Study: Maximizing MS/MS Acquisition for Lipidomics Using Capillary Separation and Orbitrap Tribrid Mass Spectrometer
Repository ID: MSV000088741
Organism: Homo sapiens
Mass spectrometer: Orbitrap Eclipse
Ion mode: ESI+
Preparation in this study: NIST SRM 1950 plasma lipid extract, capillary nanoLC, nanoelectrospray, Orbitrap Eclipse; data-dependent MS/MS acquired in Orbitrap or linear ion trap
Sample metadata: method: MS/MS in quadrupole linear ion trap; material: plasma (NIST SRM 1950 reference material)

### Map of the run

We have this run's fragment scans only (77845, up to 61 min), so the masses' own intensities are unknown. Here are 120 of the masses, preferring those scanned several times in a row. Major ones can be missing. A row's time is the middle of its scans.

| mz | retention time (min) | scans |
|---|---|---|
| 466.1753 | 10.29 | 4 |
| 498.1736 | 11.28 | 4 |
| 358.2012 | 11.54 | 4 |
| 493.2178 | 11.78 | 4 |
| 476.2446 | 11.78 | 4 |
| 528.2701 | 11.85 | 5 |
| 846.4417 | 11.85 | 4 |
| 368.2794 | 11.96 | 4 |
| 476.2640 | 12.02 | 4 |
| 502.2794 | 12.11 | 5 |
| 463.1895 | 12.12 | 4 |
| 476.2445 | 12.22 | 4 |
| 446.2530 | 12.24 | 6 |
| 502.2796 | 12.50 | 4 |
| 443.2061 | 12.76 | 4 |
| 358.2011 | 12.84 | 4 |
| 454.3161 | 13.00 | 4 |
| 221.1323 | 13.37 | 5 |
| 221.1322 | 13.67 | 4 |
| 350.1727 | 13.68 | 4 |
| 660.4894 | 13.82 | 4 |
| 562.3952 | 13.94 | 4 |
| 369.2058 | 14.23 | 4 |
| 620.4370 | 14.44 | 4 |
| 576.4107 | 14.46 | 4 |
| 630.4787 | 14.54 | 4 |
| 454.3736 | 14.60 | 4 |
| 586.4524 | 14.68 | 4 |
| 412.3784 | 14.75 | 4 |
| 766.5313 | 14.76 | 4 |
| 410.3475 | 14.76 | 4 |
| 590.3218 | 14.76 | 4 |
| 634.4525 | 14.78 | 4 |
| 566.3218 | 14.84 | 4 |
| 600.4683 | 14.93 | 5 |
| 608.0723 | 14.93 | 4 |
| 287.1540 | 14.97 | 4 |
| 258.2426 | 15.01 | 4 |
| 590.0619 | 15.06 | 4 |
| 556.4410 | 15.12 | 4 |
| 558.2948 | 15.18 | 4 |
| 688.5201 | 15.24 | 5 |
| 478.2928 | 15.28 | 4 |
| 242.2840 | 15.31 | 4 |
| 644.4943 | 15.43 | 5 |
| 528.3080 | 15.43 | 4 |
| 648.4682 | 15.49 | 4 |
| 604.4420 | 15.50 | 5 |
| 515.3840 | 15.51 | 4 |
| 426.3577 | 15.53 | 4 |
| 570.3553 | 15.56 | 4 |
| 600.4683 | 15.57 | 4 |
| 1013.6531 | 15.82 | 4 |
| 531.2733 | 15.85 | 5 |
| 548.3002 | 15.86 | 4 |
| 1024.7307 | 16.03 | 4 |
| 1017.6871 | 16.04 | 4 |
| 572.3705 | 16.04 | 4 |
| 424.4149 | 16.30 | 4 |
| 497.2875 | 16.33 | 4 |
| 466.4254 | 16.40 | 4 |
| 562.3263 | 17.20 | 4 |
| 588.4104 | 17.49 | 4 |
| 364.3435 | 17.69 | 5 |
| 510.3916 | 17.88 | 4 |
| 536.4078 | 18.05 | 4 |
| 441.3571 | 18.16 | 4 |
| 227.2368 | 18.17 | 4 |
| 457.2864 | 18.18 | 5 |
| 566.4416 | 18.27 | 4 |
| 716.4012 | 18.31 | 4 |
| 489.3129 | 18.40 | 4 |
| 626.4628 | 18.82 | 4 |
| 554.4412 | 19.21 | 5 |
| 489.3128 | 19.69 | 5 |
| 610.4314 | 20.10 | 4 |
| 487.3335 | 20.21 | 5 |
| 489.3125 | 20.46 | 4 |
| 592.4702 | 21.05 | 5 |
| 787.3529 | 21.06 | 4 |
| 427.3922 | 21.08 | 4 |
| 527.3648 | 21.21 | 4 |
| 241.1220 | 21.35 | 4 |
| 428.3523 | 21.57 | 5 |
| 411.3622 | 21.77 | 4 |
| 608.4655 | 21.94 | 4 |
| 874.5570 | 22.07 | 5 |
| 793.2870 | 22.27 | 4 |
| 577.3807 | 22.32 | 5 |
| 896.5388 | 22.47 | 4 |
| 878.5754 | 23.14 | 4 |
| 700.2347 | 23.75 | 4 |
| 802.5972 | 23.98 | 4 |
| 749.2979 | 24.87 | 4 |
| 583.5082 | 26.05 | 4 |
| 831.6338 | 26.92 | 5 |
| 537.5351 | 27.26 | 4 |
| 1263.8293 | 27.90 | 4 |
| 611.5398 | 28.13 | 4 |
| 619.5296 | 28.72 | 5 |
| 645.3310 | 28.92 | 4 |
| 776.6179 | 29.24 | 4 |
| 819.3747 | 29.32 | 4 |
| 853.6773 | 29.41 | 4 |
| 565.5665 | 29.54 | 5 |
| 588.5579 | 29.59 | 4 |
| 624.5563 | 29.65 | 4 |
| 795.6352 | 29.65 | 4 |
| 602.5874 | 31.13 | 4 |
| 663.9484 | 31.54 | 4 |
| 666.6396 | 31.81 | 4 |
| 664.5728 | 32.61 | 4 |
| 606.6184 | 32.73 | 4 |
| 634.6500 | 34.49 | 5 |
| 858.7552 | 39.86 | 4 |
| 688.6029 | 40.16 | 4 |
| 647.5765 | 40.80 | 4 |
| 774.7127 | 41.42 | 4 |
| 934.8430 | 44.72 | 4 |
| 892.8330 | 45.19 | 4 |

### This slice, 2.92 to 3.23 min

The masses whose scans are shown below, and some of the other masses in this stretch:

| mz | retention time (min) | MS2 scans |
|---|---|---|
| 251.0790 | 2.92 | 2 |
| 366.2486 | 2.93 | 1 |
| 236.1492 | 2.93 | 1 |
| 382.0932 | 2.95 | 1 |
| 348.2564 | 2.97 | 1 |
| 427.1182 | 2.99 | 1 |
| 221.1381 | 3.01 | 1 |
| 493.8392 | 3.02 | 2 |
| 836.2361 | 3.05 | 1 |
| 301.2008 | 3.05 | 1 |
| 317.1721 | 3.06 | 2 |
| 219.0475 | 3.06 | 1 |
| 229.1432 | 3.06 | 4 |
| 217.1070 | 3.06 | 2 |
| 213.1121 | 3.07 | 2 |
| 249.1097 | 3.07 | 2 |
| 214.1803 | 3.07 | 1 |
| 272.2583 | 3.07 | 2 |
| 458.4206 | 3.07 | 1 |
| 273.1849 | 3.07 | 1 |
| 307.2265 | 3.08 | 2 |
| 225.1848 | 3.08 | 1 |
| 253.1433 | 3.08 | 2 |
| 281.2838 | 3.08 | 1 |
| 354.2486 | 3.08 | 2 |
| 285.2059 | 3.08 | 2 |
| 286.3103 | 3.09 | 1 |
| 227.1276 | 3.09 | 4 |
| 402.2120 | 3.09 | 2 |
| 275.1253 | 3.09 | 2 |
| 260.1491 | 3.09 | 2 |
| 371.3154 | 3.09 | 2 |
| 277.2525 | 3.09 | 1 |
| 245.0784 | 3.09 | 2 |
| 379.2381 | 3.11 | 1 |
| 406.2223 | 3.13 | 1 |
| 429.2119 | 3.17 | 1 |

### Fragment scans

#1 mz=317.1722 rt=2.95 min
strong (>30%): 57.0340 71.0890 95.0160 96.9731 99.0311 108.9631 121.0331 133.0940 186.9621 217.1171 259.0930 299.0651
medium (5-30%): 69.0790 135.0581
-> Not annotated.

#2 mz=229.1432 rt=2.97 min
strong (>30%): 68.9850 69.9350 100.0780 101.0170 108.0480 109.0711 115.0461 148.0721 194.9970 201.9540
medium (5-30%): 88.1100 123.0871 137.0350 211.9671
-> Tentative composition C12H21O4+. Another ion of the same compound would help confirm this. Some main peaks are unassigned, so the spectrum may be mixed.

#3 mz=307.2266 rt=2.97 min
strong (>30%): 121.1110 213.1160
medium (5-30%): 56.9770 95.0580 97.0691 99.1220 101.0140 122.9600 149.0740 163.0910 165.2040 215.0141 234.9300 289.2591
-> Tentative composition C19H31O3+. This scan alone may not settle the call. Some main peaks are unassigned, so the spectrum may be mixed.

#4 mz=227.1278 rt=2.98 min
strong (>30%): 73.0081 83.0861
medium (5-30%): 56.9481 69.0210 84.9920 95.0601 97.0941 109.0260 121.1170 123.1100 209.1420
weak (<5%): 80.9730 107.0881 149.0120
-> Ion C12H19O4+, likely [M+H]+ of C12H18O4; structure open. Estimated probability 0.77.
Peaks:
83.0861 C6H11+ (loss of C6H8O4)
84.9920 C3HO3+ (loss of C9H18O)

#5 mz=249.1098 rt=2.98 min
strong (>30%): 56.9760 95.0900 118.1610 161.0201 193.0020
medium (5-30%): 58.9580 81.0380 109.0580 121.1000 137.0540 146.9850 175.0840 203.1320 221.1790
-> Tentative composition C12H18NaO4+. Some main peaks are unassigned, so the spectrum may be mixed.

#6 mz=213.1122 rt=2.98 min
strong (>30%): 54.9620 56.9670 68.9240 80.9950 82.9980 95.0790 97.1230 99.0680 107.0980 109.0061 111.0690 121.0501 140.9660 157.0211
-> No annotation.

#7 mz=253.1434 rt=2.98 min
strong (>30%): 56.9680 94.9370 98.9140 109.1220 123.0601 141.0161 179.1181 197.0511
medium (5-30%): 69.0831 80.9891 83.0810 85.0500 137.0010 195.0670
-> No confident match or formula.

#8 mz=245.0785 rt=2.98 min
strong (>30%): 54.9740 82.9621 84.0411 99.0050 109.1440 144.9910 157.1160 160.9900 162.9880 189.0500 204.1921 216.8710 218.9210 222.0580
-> Tentative composition C12H14NaO4+. This scan alone may not settle the call. Some main peaks are unassigned, so the spectrum may be mixed.

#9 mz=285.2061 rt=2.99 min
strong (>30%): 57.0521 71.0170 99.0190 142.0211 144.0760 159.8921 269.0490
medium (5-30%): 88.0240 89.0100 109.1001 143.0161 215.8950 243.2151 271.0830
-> Tentative composition C16H29O4+. Some main peaks are unassigned, so the spectrum may be mixed.

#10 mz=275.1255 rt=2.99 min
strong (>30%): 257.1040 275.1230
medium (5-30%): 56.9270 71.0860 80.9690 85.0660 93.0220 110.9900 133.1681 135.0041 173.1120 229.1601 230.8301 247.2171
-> Tentative composition C14H20NaO4+. Some main peaks are unassigned, so the spectrum may be mixed.

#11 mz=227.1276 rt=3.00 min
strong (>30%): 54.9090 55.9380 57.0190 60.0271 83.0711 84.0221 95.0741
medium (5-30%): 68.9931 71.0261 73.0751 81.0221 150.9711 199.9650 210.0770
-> Tentative composition C12H19O4+. This scan alone may not settle the call. Some main peaks are unassigned, so the spectrum may be mixed.

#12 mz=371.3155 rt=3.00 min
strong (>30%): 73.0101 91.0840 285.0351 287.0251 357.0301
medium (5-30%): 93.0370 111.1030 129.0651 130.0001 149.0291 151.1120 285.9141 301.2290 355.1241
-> Tentative composition C22H43O4+. This scan alone may not settle the call. Some main peaks are unassigned, so the spectrum may be mixed.

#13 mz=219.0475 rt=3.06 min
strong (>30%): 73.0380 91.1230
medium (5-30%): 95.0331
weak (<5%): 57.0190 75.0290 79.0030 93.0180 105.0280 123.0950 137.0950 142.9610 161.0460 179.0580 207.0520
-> Tentative composition C12H11O2S+. Another ion of the same compound would help confirm this. Some main peaks are unassigned, so the spectrum may be mixed.

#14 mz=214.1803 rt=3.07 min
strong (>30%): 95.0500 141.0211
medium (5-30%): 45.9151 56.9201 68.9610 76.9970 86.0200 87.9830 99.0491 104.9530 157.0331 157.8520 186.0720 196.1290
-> Tentative composition C12H24NO2+.

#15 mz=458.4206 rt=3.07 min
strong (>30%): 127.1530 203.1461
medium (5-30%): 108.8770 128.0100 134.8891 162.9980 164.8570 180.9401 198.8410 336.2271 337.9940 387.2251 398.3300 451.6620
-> Tentative composition C27H56NO4+. Some main peaks are unassigned, so the spectrum may be mixed.

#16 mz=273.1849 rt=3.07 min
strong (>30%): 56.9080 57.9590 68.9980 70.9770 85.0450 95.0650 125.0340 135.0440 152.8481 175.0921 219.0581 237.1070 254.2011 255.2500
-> Tentative composition C18H25O2+. Another ion of the same compound would help confirm this. Some main peaks are unassigned, so the spectrum may be mixed.

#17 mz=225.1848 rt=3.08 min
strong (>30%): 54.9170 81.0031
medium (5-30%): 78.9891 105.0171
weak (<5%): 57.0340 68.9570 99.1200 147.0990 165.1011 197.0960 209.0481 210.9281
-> Ion formula C14H25O2+; adduct and structure open. This scan alone may not settle the call. Some main peaks are unassigned, so the spectrum may be mixed.

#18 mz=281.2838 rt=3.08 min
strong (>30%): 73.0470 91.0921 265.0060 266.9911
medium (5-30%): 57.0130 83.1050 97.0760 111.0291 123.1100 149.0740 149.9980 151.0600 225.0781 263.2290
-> Not annotated.

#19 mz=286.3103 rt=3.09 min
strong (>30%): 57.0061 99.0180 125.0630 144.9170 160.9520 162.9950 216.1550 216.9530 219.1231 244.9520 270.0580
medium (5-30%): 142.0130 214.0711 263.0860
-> Tentative composition C18H40NO+. Some main peaks are unassigned, so the spectrum may be mixed.

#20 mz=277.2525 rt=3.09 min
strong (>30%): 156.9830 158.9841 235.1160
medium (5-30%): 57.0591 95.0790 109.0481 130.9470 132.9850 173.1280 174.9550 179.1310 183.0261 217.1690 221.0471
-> Tentative composition C19H33O+. This scan alone may not settle the call. Some main peaks are unassigned, so the spectrum may be mixed.

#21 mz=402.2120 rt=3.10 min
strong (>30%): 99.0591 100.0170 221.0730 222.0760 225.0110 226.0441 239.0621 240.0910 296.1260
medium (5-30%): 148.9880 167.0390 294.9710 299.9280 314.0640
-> Likely siloxane background ion. This scan alone may not settle the call. Estimated probability 0.93.

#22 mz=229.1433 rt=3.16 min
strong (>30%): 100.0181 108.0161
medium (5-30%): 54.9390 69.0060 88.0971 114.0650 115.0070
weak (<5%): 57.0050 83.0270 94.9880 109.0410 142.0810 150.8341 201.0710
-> Tentative composition C12H21O4+. Another ion of the same compound would help confirm this. Some main peaks are unassigned, so the spectrum may be mixed.

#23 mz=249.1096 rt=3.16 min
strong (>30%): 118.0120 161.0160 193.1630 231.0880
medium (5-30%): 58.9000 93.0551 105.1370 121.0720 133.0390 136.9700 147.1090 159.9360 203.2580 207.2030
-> Tentative composition C12H18NaO4+. This scan alone may not settle the call. Some main peaks are unassigned, so the spectrum may be mixed.

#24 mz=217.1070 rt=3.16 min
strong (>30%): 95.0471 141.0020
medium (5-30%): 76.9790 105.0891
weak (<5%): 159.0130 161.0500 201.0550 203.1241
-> Tentative composition C10H17O5+. Another ion of the same compound would help confirm this. Some main peaks are unassigned, so the spectrum may be mixed.

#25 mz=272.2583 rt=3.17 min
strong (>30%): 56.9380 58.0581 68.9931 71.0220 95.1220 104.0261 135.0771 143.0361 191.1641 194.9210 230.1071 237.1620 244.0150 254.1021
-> Tentative composition C16H34NO2+. Some main peaks are unassigned, so the spectrum may be mixed.

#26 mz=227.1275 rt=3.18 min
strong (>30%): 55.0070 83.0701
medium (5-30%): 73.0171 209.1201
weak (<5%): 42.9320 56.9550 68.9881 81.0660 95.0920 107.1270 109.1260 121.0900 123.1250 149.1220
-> Tentative composition C12H19O4+. This scan alone may not settle the call. Some main peaks are unassigned, so the spectrum may be mixed.

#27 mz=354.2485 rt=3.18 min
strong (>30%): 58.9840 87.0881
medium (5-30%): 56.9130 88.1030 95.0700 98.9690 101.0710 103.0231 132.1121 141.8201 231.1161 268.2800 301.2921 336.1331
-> Not annotated.

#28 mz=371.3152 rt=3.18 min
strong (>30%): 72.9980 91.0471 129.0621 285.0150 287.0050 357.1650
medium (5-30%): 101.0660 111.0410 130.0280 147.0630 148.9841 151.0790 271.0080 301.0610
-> Tentative composition C22H43O4+. This scan alone may not settle the call. Some main peaks are unassigned, so the spectrum may be mixed.

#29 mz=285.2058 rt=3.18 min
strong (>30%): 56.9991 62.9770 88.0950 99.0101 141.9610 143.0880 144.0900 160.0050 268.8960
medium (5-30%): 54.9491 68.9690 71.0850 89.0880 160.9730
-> No annotation.

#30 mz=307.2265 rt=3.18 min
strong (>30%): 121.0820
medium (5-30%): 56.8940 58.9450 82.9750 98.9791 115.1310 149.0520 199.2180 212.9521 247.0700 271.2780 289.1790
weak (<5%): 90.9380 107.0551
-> Tentative composition C19H31O3+. This scan alone may not settle the call. Some main peaks are unassigned, so the spectrum may be mixed.

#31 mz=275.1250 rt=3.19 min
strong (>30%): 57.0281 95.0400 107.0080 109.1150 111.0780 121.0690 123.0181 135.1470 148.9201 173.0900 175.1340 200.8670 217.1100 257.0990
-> Not annotated.

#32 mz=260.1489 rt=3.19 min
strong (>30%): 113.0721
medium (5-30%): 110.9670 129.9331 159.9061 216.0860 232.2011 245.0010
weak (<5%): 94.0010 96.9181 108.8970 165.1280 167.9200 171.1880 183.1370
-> Tentative composition C12H22NO5+. This scan alone may not settle the call. Some main peaks are unassigned, so the spectrum may be mixed.

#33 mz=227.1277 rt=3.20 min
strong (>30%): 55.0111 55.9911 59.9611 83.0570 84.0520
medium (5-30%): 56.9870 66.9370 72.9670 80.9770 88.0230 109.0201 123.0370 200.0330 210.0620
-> Ion formula C12H19O4+; adduct and structure open. This scan alone may not settle the call. Some main peaks are unassigned, so the spectrum may be mixed.

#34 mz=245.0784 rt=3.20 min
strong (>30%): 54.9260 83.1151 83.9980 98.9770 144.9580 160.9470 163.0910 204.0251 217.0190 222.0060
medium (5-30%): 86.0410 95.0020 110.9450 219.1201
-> Not annotated.

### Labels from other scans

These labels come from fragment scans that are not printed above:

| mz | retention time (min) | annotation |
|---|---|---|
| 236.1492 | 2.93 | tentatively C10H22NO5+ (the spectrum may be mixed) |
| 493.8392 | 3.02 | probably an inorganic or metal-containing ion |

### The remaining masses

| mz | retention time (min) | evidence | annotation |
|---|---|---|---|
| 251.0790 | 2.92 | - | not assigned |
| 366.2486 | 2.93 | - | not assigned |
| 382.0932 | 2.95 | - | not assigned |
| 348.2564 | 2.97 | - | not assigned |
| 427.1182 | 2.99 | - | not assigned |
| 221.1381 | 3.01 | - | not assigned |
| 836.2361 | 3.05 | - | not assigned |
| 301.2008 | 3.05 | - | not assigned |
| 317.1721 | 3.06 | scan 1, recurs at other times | not assigned (perhaps background, or a peak's tail) |
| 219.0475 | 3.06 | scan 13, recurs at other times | tentatively C12H11O2S+ (the spectrum may be mixed) (perhaps background, or a peak's tail) |
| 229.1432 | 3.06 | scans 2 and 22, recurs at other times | tentatively C12H21O4+ (the spectrum may be mixed) (perhaps background, or a peak's tail) |
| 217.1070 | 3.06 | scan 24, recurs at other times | tentatively C10H17O5+ (the spectrum may be mixed) (perhaps background, or a peak's tail) |
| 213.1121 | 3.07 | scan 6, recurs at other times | not assigned (perhaps background, or a peak's tail) |
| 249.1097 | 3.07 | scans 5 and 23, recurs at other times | tentatively C12H18NaO4+ (the spectrum may be mixed) (perhaps background, or a peak's tail) |
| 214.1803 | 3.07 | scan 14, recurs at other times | tentatively C12H24NO2+ (perhaps background, or a peak's tail) |
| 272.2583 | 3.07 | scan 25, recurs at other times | tentatively C16H34NO2+ (the spectrum may be mixed) (perhaps background, or a peak's tail) |
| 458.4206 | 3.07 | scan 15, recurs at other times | tentatively C27H56NO4+ (the spectrum may be mixed) (perhaps background, or a peak's tail) |
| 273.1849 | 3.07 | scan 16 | tentatively C18H25O2+ (the spectrum may be mixed) |
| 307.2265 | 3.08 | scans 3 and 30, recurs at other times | tentatively C19H31O3+ (the spectrum may be mixed) (perhaps background, or a peak's tail) |
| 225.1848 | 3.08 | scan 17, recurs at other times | probably C14H25O2+ (the spectrum may be mixed) (perhaps background, or a peak's tail) |
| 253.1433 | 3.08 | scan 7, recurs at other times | not assigned (perhaps background, or a peak's tail) |
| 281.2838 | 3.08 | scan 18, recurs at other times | not assigned (perhaps background, or a peak's tail) |
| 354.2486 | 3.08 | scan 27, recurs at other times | not assigned (perhaps background, or a peak's tail) |
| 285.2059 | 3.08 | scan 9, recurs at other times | tentatively C16H29O4+ (the spectrum may be mixed) (perhaps background, or a peak's tail) |
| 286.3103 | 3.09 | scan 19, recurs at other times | tentatively C18H40NO+ (the spectrum may be mixed) (perhaps background, or a peak's tail) |
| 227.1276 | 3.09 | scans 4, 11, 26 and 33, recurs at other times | probably C12H18O4 [M+H]+ (perhaps background, or a peak's tail) |
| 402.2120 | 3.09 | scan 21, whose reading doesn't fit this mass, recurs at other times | not assigned (perhaps background, or a peak's tail) |
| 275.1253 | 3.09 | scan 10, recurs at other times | tentatively C14H20NaO4+ (the spectrum may be mixed) (perhaps background, or a peak's tail) |
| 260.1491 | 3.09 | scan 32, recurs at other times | tentatively C12H22NO5+ (the spectrum may be mixed) (perhaps background, or a peak's tail) |
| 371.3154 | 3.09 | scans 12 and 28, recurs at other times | tentatively C22H43O4+ (the spectrum may be mixed) (perhaps background, or a peak's tail) |
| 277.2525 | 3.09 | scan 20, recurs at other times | tentatively C19H33O+ (the spectrum may be mixed) (perhaps background, or a peak's tail) |
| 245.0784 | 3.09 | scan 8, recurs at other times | tentatively C12H14NaO4+ (the spectrum may be mixed) (perhaps background, or a peak's tail) |
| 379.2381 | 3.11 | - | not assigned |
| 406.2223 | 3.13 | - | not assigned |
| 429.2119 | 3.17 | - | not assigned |